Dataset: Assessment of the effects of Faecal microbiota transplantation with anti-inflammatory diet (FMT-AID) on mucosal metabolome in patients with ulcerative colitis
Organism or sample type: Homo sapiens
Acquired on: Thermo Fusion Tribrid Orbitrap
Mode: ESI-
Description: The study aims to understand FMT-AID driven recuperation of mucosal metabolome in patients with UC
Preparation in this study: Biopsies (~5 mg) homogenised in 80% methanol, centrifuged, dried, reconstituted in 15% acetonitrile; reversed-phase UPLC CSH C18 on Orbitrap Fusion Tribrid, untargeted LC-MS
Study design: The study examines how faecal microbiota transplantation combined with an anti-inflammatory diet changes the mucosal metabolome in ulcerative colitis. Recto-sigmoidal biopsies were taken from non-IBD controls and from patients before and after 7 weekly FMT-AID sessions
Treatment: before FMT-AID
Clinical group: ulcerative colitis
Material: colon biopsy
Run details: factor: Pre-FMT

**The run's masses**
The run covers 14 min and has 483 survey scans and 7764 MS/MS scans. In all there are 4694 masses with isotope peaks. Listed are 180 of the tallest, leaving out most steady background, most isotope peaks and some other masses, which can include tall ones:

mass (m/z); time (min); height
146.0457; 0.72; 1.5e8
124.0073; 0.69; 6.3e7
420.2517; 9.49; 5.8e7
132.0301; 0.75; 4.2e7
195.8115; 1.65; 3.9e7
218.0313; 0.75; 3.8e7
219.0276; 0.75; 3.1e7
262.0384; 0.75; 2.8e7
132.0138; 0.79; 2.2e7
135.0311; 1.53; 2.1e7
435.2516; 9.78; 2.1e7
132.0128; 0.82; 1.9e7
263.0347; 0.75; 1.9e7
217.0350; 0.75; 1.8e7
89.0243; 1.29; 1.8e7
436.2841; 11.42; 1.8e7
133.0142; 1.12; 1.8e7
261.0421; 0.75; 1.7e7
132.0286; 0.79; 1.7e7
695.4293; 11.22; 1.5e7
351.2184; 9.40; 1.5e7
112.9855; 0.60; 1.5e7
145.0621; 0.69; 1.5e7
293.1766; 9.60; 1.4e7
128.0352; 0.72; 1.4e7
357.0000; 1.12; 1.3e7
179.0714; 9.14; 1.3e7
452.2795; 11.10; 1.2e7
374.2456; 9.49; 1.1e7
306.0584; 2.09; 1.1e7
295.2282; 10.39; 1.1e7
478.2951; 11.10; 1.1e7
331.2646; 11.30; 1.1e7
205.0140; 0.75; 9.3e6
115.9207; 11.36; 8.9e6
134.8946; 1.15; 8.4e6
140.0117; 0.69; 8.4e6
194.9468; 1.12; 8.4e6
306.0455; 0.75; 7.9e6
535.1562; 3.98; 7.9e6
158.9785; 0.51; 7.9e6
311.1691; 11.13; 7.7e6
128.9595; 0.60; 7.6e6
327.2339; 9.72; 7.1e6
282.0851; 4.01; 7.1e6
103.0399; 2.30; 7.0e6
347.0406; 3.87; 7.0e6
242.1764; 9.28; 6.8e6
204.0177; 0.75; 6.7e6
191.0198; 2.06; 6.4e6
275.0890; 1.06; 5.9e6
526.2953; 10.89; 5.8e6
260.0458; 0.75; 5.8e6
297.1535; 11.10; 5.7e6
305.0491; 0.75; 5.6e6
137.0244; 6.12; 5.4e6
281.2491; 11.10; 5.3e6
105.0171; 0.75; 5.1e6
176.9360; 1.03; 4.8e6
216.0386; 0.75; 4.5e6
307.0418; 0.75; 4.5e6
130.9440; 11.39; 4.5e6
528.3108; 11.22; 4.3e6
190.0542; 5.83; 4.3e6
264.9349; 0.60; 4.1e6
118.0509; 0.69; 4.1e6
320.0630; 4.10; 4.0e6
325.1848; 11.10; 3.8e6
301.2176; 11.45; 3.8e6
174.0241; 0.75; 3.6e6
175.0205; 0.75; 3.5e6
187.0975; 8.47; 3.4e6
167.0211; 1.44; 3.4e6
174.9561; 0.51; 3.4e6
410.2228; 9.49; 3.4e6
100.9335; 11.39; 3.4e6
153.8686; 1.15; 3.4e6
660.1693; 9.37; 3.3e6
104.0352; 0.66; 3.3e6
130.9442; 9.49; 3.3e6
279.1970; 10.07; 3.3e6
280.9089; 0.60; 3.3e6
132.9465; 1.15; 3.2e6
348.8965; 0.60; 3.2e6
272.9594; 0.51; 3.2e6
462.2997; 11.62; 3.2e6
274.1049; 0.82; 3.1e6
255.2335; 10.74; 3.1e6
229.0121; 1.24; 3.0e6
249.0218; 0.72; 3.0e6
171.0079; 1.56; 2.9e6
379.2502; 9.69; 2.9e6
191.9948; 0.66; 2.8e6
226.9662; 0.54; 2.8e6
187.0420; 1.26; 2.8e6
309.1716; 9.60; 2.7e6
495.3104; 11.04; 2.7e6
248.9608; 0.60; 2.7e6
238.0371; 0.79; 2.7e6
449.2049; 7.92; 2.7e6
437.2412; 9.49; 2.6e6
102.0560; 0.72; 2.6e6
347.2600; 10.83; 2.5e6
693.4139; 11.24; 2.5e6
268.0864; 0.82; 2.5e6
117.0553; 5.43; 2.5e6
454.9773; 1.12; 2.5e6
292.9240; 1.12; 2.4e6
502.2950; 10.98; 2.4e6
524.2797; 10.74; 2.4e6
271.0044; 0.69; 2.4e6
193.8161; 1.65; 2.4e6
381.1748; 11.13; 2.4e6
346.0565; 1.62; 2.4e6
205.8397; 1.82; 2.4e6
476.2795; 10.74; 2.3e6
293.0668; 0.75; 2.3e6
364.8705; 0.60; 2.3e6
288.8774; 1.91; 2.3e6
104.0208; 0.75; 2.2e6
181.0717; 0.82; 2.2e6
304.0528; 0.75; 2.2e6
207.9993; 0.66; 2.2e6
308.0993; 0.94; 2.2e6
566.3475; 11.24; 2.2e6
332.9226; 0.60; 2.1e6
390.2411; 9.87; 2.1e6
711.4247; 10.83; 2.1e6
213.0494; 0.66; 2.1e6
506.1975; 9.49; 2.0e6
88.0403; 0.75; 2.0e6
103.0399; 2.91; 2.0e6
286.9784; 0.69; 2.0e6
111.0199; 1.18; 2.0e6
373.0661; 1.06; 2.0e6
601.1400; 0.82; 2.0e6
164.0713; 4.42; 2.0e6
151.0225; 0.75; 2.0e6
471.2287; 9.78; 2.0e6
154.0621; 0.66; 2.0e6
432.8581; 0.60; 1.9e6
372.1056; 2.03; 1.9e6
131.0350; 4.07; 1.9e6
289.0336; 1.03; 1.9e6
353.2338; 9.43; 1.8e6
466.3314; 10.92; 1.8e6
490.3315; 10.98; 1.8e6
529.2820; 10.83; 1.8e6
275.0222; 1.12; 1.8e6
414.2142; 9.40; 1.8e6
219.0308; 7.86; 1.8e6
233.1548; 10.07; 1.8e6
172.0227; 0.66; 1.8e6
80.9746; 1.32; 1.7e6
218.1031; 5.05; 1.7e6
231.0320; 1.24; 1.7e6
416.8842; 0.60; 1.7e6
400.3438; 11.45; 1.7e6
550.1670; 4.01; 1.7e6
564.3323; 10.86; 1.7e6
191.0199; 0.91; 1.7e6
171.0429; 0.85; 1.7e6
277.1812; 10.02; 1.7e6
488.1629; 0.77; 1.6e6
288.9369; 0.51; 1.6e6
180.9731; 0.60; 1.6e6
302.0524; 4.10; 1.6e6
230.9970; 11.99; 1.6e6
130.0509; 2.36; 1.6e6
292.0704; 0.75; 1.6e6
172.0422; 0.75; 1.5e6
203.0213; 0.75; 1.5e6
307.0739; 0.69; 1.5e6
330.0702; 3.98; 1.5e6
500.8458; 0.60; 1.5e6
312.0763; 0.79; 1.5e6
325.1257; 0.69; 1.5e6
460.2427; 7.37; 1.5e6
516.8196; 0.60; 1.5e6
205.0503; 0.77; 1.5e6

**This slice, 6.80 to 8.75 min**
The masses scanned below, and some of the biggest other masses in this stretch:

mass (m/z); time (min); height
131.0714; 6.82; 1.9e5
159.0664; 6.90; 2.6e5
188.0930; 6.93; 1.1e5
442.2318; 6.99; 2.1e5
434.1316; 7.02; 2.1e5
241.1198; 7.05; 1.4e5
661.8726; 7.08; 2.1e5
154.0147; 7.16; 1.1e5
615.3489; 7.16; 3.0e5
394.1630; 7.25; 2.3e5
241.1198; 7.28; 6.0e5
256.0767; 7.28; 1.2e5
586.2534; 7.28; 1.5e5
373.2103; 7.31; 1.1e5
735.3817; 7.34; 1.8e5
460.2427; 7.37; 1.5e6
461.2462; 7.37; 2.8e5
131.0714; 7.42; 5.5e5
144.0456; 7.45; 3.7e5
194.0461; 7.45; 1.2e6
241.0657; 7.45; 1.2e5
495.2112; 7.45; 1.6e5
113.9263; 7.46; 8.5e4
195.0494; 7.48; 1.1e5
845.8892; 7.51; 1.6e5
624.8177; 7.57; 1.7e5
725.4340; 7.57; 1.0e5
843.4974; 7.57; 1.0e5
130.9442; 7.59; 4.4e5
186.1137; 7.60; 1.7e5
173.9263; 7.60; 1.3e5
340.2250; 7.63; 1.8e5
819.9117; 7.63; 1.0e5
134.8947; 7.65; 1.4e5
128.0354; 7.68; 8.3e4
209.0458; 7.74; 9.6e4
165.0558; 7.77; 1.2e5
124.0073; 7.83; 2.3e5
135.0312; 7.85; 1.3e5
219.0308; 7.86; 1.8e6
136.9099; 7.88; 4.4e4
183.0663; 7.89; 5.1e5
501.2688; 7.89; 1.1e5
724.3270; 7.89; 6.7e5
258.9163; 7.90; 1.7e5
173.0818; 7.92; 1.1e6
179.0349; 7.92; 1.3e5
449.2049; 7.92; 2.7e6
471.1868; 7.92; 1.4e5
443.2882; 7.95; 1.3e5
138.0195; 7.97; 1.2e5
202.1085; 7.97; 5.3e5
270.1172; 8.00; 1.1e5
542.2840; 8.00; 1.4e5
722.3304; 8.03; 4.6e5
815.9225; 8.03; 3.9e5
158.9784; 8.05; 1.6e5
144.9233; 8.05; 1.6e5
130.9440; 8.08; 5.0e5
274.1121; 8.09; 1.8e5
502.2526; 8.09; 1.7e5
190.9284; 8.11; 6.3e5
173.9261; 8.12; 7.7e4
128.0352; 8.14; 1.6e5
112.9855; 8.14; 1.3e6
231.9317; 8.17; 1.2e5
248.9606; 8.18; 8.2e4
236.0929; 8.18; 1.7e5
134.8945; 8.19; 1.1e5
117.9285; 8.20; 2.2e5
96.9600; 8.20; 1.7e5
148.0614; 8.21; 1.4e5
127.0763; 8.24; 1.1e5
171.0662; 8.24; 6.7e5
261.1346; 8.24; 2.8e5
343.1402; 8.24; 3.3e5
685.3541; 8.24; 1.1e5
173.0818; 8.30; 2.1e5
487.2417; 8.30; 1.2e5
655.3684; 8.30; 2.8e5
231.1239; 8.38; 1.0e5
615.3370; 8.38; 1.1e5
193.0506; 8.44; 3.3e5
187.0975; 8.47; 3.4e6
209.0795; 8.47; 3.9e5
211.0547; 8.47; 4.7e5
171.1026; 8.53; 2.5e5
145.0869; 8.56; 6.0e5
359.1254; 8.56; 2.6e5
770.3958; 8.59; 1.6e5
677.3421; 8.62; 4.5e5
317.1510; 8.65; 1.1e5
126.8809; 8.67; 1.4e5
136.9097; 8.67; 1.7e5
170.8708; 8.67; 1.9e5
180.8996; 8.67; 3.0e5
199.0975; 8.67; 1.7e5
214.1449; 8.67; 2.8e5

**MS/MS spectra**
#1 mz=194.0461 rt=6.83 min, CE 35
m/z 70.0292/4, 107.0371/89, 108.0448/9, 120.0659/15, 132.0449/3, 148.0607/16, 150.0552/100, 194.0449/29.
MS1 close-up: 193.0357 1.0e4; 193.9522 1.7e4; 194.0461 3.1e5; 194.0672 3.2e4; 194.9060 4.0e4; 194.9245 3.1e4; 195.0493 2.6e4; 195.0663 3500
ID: C9H9NO4, seen as [M-H]-; assigned to N-Acetyl Mesalazine, CC(=O)Nc1ccc(O)c(C(=O)O)c1. Confidence 0.95. Likely class: Benzene and substituted derivatives.
Structure candidates for C9H9NO4 [M-H]-, most likely first:
  N-Acetyl Mesalazine, CC(=O)Nc1ccc(O)c(C(=O)O)c1 95%
  not listed 5%
Fragment ions:
  70.0292 C3H4NO-
  107.0371 C6H5NO-•
  108.0448 C6H6NO-
  150.0552 C8H8NO2-
  194.0449 C9H8NO4- precursor

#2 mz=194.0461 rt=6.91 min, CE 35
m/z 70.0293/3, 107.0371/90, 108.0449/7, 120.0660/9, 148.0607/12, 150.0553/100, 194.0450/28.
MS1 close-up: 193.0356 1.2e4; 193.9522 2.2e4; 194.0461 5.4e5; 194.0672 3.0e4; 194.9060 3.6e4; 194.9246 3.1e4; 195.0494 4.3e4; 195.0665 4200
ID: C9H9NO4, seen as [M-H]-; assigned to N-Acetyl Mesalazine, CC(=O)Nc1ccc(O)c(C(=O)O)c1. Confidence 0.96.
Structure candidates for C9H9NO4 [M-H]-, most likely first:
  N-Acetyl Mesalazine, CC(=O)Nc1ccc(O)c(C(=O)O)c1 96%
  not listed 4%
Fragment ions:
  107.0371 C6H5NO-•
  108.0449 C6H6NO-
  150.0553 C8H8NO2-
  194.0450 C9H8NO4- precursor

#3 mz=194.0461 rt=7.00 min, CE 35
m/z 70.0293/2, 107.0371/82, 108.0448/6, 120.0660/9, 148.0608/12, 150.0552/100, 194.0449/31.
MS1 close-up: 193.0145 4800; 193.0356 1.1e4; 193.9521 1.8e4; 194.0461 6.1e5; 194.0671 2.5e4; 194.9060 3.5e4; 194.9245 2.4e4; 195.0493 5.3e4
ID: C9H9NO4, seen as [M-H]-; assigned to N-Acetyl Mesalazine, CC(=O)Nc1ccc(O)c(C(=O)O)c1. Confidence 0.96.
Structure candidates for C9H9NO4 [M-H]-, most likely first:
  N-Acetyl Mesalazine, CC(=O)Nc1ccc(O)c(C(=O)O)c1 96%
  not listed 4%
Fragment ions:
  107.0371 C6H5NO-•
  108.0448 C6H6NO-
  150.0552 C8H8NO2-
  194.0449 C9H8NO4- precursor

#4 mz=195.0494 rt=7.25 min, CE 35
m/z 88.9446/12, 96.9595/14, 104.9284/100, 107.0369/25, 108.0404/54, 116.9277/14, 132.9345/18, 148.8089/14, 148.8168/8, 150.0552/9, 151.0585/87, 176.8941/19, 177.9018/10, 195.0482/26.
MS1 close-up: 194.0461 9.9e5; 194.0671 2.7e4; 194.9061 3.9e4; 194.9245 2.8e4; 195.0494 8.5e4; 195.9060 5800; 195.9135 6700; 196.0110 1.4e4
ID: The ion is C9H8NO4-. What was isolated is the M+1 isotope of that ion.

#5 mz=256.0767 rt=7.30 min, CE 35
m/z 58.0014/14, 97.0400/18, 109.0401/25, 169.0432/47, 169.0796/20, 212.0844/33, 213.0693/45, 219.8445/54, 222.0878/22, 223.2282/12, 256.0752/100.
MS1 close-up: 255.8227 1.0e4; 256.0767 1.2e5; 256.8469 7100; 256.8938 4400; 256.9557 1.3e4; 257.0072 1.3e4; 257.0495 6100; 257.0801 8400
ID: Best ion formula, uncertain: C10H14N3O3S-. Confidence 0.78.
Fragment ions:
  97.0400 C4H5N2O-
  109.0401 C5H5N2O-
  169.0432 C7H9N2OS-
  169.0796 C8H13N2S-
  212.0844 C9H14N3OS-
  213.0693 C9H13N2O2S-
  222.0878 C10H12N3O3-
  256.0752 C10H14N3O3S- precursor

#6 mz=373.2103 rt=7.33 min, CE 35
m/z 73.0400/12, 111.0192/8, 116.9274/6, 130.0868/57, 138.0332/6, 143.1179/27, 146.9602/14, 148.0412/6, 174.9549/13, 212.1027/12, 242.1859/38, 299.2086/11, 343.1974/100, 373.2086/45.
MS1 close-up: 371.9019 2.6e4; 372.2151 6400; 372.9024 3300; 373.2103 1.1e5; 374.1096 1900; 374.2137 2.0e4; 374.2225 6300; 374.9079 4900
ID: Ion C16H29N4O6-, likely [M-H]- of C16H30N4O6; structure open. This scan alone may not settle the call. Confidence 0.92.
Fragment ions:
  73.0400 C2H5N2O-
  111.0192 C4H3N2O2-
  130.0868 C6H12NO2-
  143.1179 C7H15N2O-
  212.1027 C9H14N3O3-
  242.1859 C12H24N3O2-
  343.1974 C15H27N4O5-
  373.2086 C16H29N4O6- precursor

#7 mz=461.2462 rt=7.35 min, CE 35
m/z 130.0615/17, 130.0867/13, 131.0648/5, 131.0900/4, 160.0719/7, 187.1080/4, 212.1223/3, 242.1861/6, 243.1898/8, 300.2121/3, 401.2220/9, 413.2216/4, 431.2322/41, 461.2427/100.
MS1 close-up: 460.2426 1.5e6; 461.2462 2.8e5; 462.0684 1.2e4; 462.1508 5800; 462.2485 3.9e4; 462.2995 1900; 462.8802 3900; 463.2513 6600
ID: The ion is C19H34N5O8-. What was isolated is the M+1 isotope of that ion.

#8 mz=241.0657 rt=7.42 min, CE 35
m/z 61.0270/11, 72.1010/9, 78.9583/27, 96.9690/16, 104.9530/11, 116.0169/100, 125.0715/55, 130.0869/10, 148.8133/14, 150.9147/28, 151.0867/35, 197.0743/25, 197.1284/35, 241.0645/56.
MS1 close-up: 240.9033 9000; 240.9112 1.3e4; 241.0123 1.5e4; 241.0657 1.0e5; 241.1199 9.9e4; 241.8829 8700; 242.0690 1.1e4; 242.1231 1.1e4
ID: The ion is C10H13N2O3S-. This scan alone may not settle the call. Confidence 0.92. The spectrum may be mixed.
Structure candidates for C10H14N2O3S [M-H]-, most likely first:
  alpha-Dehydrobiotin, O=C(O)C=CCCC1SCC2NC(=O)NC21 14%
  CC=NC1C(=O)N2C1SC(C)(C)C2C(=O)O 3%
  not listed 83%
Fragment ions:
  116.0169 C4H6NOS-
  125.0715 C6H9N2O-
  151.0867 C8H11N2O-
  197.0743 C9H13N2OS-
  241.0645 C10H13N2O3S- precursor

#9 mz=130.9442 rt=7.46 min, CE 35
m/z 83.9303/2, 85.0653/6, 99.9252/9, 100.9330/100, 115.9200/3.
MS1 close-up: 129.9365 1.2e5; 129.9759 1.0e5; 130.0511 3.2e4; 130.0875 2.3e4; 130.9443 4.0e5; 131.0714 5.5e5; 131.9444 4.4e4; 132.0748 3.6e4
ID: Likely inorganic or metal-containing ion. Confidence 0.80. The spectrum may be mixed.

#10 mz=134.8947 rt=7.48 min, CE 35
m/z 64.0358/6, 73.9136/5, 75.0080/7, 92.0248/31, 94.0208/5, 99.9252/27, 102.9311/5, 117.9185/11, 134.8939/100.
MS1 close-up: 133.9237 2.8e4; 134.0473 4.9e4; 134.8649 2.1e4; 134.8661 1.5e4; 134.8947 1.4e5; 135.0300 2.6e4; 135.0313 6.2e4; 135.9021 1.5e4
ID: Likely inorganic or metal-containing ion. Confidence 0.80. The spectrum may be mixed.

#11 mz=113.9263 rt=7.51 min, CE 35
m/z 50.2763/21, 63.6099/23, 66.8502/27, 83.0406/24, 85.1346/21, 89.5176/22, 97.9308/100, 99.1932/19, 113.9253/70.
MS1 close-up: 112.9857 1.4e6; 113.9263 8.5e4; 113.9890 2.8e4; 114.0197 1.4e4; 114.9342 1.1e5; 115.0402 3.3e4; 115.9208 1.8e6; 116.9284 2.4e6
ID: Likely inorganic or metal-containing ion. This scan alone may not settle the call. Confidence 0.72.

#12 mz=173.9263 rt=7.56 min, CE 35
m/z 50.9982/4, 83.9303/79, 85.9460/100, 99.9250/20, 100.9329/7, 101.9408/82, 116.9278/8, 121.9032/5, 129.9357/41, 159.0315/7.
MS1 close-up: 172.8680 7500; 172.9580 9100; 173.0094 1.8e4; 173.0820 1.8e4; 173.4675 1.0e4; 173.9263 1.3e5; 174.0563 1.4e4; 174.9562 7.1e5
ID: Likely inorganic or metal-containing ion. Confidence 0.80.

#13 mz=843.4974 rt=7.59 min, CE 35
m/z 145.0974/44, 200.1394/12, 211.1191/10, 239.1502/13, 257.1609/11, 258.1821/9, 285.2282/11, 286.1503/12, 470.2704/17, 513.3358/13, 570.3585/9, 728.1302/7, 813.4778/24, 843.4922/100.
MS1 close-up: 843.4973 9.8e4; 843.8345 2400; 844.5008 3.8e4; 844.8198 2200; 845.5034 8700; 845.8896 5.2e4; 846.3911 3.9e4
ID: Formula: undetermined. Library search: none.

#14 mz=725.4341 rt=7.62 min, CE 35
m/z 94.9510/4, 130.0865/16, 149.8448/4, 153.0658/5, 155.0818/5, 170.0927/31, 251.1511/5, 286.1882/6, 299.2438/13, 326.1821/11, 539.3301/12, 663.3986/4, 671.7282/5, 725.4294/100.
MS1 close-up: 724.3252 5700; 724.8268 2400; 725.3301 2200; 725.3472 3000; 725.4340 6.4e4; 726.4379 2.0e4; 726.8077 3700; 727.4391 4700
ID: Formula: undetermined. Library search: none.

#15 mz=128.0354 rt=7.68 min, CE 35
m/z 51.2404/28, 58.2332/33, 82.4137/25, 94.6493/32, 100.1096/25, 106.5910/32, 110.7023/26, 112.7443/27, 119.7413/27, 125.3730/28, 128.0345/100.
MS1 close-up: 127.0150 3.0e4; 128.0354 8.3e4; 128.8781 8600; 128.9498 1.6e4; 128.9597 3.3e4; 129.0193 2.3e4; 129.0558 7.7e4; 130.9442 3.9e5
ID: Best ion formula, uncertain: C5H6NO3-. This scan alone may not settle the call. Some main peaks are unassigned, so the spectrum may be mixed.

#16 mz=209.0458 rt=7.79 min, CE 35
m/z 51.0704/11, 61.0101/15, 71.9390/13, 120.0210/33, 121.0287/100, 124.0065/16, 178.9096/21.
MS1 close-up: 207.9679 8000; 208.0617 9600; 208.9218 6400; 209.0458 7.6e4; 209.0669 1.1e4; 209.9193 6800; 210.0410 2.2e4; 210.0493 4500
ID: Ion C10H9O5-, likely [M-H]- of C10H10O5; structure open. Confidence 0.72.
Structure candidates for C10H10O5 [M-H]-, most likely first:
  4-[(2-hydroxyethoxy)carbonyl]benzoic acid, O=C(O)c1ccc(C(=O)OCCO)cc1 38%
  4-(methoxymethoxycarbonyl)benzoic acid, COCOC(=O)c1ccc(C(=O)O)cc1 6%
  not listed 56%
Fragment ions:
  120.0210 C7H4O2-•
  121.0287 C7H5O2-

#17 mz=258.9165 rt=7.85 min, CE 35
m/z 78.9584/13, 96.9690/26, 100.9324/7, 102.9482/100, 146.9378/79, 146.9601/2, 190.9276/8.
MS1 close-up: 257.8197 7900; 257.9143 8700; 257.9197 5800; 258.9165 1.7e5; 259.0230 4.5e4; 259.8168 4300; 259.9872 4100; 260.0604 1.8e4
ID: Likely inorganic or metal-containing ion. Confidence 0.80.

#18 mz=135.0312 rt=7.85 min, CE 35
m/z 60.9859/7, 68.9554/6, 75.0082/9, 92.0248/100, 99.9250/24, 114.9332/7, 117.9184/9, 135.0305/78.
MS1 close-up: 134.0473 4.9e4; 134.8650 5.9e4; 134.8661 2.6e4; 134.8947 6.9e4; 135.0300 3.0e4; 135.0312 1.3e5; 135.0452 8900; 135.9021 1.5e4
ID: Precursor loses HNCO to 92.0248. Candidate ion formulas, none certain: C5H3N4O-, score 0.52. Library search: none. The spectrum may be mixed.

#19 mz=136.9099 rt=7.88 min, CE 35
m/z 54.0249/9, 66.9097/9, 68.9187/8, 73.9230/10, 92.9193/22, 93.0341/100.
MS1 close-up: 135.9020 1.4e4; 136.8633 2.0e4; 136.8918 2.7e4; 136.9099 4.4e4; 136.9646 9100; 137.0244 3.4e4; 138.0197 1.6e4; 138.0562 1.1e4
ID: Formula: undetermined. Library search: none. The spectrum may be mixed.

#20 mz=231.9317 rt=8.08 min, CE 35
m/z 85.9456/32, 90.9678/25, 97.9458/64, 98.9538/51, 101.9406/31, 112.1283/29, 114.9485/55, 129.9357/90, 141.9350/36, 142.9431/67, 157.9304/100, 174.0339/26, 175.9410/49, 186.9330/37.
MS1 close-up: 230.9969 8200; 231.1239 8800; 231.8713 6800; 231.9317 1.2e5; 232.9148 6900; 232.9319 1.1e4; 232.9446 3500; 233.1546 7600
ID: Likely inorganic or metal-containing ion. Confidence 0.65.

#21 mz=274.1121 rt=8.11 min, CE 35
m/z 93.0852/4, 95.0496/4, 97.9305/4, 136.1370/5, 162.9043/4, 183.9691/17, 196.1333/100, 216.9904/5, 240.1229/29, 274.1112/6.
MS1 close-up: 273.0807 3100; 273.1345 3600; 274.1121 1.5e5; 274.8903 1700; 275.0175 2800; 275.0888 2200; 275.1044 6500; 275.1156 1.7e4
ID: Precursor loses H2S to 240.1229. Candidate ion formulas, none certain: C12H20NO4S-, score 0.79. The first would be C12H21NO4S as [M-H]-. Assuming C12H20NO4S-: assigned product ions: 240.1229 C12H18NO4-, 196.1333 C11H18NO2-, 95.0496 C6H7O-. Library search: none.

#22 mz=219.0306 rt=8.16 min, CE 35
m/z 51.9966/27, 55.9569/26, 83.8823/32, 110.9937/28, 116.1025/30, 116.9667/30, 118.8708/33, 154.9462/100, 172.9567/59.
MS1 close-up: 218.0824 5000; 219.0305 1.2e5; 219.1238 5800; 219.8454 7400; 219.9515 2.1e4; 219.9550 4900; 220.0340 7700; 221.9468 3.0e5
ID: Likely inorganic or metal-containing ion. Confidence 0.65.

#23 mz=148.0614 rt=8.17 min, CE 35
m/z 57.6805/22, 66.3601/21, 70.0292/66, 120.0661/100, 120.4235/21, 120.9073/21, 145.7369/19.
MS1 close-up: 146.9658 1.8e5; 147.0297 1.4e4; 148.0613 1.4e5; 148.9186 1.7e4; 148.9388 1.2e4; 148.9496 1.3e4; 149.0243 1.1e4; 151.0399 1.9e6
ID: Best ion formula, uncertain: C5H10NO4-. Confidence 0.87.
Fragment ions:
  70.0292 C3H4NO-
  120.0661 C4H10NO3-

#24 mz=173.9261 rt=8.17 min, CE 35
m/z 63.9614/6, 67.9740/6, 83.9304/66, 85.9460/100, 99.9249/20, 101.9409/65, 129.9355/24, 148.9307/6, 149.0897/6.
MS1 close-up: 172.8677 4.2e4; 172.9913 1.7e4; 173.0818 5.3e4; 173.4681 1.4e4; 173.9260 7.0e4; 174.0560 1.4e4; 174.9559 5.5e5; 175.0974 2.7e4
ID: Likely inorganic or metal-containing ion. Confidence 0.80.

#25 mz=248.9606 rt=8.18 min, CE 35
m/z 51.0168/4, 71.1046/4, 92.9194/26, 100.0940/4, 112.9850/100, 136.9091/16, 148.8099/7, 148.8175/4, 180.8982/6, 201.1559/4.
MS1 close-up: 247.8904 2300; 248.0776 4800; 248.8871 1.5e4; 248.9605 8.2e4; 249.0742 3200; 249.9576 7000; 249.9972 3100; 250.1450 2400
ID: Likely inorganic or metal-containing ion. This scan alone may not settle the call. Confidence 0.78.

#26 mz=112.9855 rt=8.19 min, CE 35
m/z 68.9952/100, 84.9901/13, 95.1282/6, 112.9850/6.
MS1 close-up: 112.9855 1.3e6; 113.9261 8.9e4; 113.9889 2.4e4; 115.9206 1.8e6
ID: Tentatively Trifluoroacetic acid, O=C(O)C(F)(F)F (C2HF3O2, [M-H]-). Confidence 0.51. Likely class: Carboxylic acids and derivatives.
Structure candidates for C2HF3O2 [M-H]-, most likely first:
  Trifluoroacetic acid, O=C(O)C(F)(F)F 51%
  2,2-difluoro-2-hydroxyacetyl fluoride, O=C(F)C(O)(F)F 17%
  not listed 32%
Fragment ions:
  68.9952 CF3-
  84.9901 CF3O-
  112.9850 C2F3O2- precursor

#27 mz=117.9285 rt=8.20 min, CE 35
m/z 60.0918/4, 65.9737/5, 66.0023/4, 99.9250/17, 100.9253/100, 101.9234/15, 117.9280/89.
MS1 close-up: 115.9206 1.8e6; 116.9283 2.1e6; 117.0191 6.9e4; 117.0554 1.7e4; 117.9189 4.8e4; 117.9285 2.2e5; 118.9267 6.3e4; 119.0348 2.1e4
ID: Likely inorganic or metal-containing ion. This scan alone may not settle the call. Confidence 0.78.

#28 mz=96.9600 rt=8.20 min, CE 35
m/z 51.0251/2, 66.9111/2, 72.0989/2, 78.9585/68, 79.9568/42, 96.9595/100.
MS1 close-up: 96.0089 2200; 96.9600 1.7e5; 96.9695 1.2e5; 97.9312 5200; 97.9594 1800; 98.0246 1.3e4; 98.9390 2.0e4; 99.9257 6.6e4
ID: Likely inorganic or metal-containing ion. Confidence 0.65.

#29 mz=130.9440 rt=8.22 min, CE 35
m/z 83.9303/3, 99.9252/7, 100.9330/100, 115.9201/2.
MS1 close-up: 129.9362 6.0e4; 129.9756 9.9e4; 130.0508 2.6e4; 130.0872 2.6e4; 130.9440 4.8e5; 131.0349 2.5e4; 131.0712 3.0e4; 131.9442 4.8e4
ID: Likely inorganic or metal-containing ion. Confidence 0.80.

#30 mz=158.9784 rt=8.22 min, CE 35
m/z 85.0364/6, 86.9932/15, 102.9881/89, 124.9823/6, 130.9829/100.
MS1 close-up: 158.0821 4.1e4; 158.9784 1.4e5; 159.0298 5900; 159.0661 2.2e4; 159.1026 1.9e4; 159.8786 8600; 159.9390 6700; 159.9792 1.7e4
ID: Likely magnesium adduct ion: MgC3H3O6-. Confidence 0.86.

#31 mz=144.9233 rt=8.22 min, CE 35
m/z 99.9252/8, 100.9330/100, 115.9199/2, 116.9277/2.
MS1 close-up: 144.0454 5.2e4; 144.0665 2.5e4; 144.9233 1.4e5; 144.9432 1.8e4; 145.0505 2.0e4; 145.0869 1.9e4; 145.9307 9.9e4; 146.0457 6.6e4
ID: Likely inorganic or metal-containing ion. Confidence 0.80.

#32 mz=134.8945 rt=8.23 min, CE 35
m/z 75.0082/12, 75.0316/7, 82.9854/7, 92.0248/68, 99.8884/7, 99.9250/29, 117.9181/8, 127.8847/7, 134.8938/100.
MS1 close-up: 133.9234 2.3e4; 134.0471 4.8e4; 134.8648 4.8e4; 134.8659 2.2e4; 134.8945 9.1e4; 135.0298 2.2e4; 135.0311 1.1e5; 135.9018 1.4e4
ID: Likely inorganic or metal-containing ion. This scan alone may not settle the call. Confidence 0.78. The spectrum may be mixed.

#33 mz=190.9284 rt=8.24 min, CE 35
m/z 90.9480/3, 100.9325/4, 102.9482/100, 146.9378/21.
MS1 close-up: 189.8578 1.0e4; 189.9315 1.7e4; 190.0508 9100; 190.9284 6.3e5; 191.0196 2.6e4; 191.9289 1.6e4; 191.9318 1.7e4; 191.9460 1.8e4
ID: Likely inorganic or metal-containing ion. Confidence 0.80.

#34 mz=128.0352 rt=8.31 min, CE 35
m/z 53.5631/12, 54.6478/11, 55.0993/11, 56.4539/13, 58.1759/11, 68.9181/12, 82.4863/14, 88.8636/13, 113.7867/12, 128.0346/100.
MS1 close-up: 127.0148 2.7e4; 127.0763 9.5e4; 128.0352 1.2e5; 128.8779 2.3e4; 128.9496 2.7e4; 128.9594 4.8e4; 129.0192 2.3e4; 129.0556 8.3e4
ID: The ion is C5H6NO3-. This scan alone may not settle the call. Some main peaks are unassigned, so the spectrum may be mixed.

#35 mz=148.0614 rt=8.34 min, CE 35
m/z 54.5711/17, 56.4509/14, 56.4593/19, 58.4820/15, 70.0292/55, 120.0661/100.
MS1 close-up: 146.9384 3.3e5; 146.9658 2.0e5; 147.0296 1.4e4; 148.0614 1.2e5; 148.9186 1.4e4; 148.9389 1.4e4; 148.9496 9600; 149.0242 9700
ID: Best ion formula, uncertain: C5H10NO4-. Confidence 0.57.
Structure candidates for C5H11NO4 [M-H]-, most likely first:
  N-[1,3-dihydroxy-2-(hydroxymethyl)propan-2-yl]formamide, O=CNC(CO)(CO)CO 14%
  N-(2,3,4-trihydroxybutyl)formamide, O=CNCC(O)C(O)CO 4%
  not listed 82%
Fragment ions:
  70.0292 C3H4NO-
  120.0661 C4H10NO3-

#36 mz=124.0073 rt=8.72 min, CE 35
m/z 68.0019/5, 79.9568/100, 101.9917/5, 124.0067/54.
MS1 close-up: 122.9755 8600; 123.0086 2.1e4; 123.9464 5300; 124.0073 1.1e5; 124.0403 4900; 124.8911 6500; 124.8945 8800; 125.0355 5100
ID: [M-H]- of C2H7NO3S; a weak lead is Taurine, NCCS(=O)(=O)O or something close to it. Confidence 0.52.
Structure candidates for C2H7NO3S [M-H]-, most likely first:
  Taurine, NCCS(=O)(=O)O 49%
  dimethylsulfamic acid, CN(C)S(=O)(=O)O 4%
  not listed 47%

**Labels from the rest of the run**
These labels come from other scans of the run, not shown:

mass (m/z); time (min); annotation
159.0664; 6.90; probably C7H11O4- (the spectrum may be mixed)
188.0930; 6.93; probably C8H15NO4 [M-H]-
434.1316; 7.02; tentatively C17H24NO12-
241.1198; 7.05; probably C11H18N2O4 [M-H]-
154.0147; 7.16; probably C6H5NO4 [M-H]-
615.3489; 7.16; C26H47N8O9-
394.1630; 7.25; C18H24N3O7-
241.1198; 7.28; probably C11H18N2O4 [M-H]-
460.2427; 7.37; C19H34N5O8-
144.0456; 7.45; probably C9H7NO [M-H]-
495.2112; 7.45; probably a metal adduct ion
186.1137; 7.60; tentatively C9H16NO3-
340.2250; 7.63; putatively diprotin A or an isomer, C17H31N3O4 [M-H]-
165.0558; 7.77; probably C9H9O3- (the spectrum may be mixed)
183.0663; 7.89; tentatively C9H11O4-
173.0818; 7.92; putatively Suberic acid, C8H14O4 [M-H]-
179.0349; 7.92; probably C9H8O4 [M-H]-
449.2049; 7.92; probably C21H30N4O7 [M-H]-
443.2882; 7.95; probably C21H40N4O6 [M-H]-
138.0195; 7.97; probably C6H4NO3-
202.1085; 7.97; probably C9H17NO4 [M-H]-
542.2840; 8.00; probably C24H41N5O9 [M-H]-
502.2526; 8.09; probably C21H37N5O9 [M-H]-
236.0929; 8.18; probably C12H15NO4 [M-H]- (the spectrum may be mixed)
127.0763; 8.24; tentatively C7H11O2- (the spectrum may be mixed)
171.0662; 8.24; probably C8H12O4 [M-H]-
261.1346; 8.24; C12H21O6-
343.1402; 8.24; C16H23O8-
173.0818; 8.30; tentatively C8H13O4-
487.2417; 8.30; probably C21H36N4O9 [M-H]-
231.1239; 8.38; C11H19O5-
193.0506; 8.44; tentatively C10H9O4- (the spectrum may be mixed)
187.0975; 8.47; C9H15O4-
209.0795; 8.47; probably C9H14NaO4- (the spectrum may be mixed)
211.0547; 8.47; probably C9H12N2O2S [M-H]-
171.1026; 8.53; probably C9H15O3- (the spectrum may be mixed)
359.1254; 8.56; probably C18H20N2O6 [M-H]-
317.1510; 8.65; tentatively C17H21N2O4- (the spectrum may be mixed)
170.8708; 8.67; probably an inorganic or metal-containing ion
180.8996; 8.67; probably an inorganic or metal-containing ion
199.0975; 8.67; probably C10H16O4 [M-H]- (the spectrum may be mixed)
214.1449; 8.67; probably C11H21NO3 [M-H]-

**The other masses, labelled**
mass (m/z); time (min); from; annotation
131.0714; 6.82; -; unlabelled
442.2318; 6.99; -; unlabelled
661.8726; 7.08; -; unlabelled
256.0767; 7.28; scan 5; tentatively C10H14N3O3S-
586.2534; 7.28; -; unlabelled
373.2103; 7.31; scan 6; probably C16H30N4O6 [M-H]-
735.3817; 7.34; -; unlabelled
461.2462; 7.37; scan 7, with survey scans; probably an isotope peak of 460.2427
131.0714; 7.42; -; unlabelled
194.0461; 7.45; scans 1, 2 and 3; N-Acetyl Mesalazine, C9H9NO4 [M-H]-
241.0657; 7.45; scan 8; probably C10H13N2O3S- (the spectrum may be mixed)
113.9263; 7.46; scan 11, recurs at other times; probably an inorganic or metal-containing ion (perhaps background, or a peak's tail)
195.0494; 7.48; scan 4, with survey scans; probably an isotope peak of 194.0461
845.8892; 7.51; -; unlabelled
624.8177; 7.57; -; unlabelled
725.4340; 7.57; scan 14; unlabelled
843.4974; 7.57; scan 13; unlabelled
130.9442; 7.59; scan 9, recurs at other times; probably an inorganic or metal-containing ion (perhaps background, or a peak's tail)
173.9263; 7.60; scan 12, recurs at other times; probably an inorganic or metal-containing ion (perhaps background, or a peak's tail)
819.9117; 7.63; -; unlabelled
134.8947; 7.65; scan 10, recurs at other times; probably an inorganic or metal-containing ion (perhaps background, or a peak's tail)
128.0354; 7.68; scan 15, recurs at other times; tentatively C5H6NO3- (the spectrum may be mixed) (perhaps background, or a peak's tail)
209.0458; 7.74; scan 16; probably C10H10O5 [M-H]-
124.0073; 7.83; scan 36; tentatively Taurine or an isomer, C2H7NO3S [M-H]-
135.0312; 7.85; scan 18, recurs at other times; unlabelled (perhaps background, or a peak's tail)
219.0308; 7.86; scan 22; probably an inorganic or metal-containing ion
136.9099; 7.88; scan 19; unlabelled
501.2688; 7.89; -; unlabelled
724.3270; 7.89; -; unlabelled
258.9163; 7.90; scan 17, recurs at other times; probably an inorganic or metal-containing ion (perhaps background, or a peak's tail)
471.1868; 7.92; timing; probably [M+Na-2H]- of the molecule that gives 449.2049 (C21H30N4O7)
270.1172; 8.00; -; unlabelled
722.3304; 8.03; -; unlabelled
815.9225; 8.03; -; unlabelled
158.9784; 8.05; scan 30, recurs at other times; probably a magnesium adduct ion (perhaps background, or a peak's tail)
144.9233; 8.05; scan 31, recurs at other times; probably an inorganic or metal-containing ion (perhaps background, or a peak's tail)
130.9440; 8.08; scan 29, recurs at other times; probably an inorganic or metal-containing ion (perhaps background, or a peak's tail)
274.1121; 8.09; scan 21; unlabelled
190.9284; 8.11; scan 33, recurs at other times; probably an inorganic or metal-containing ion (perhaps background, or a peak's tail)
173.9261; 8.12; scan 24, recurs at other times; probably an inorganic or metal-containing ion (perhaps background, or a peak's tail)
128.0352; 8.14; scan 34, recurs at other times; probably C5H6NO3- (the spectrum may be mixed) (perhaps background, or a peak's tail)
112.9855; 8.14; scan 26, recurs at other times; tentatively Trifluoroacetic acid, C2HF3O2 [M-H]-, usually a lab contaminant (perhaps background, or a peak's tail)
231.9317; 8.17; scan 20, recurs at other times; probably an inorganic or metal-containing ion (perhaps background, or a peak's tail)
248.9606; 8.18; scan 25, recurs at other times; probably an inorganic or metal-containing ion (perhaps background, or a peak's tail)
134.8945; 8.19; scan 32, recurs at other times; probably an inorganic or metal-containing ion (perhaps background, or a peak's tail)
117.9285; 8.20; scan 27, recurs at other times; probably an inorganic or metal-containing ion (perhaps background, or a peak's tail)
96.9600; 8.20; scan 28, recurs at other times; probably an inorganic or metal-containing ion (perhaps background, or a peak's tail)
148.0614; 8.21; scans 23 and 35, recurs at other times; tentatively C5H10NO4- (perhaps background, or a peak's tail)
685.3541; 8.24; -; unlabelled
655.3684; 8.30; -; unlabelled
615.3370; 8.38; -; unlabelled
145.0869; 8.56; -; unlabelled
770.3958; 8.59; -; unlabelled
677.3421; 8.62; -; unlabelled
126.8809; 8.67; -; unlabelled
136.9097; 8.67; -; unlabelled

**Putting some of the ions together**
- At 7.92 min, 2 masses probably come from one molecule, C21H30N4O7: 449.2049 [M-H]- and 471.1868 [M+Na-2H]-.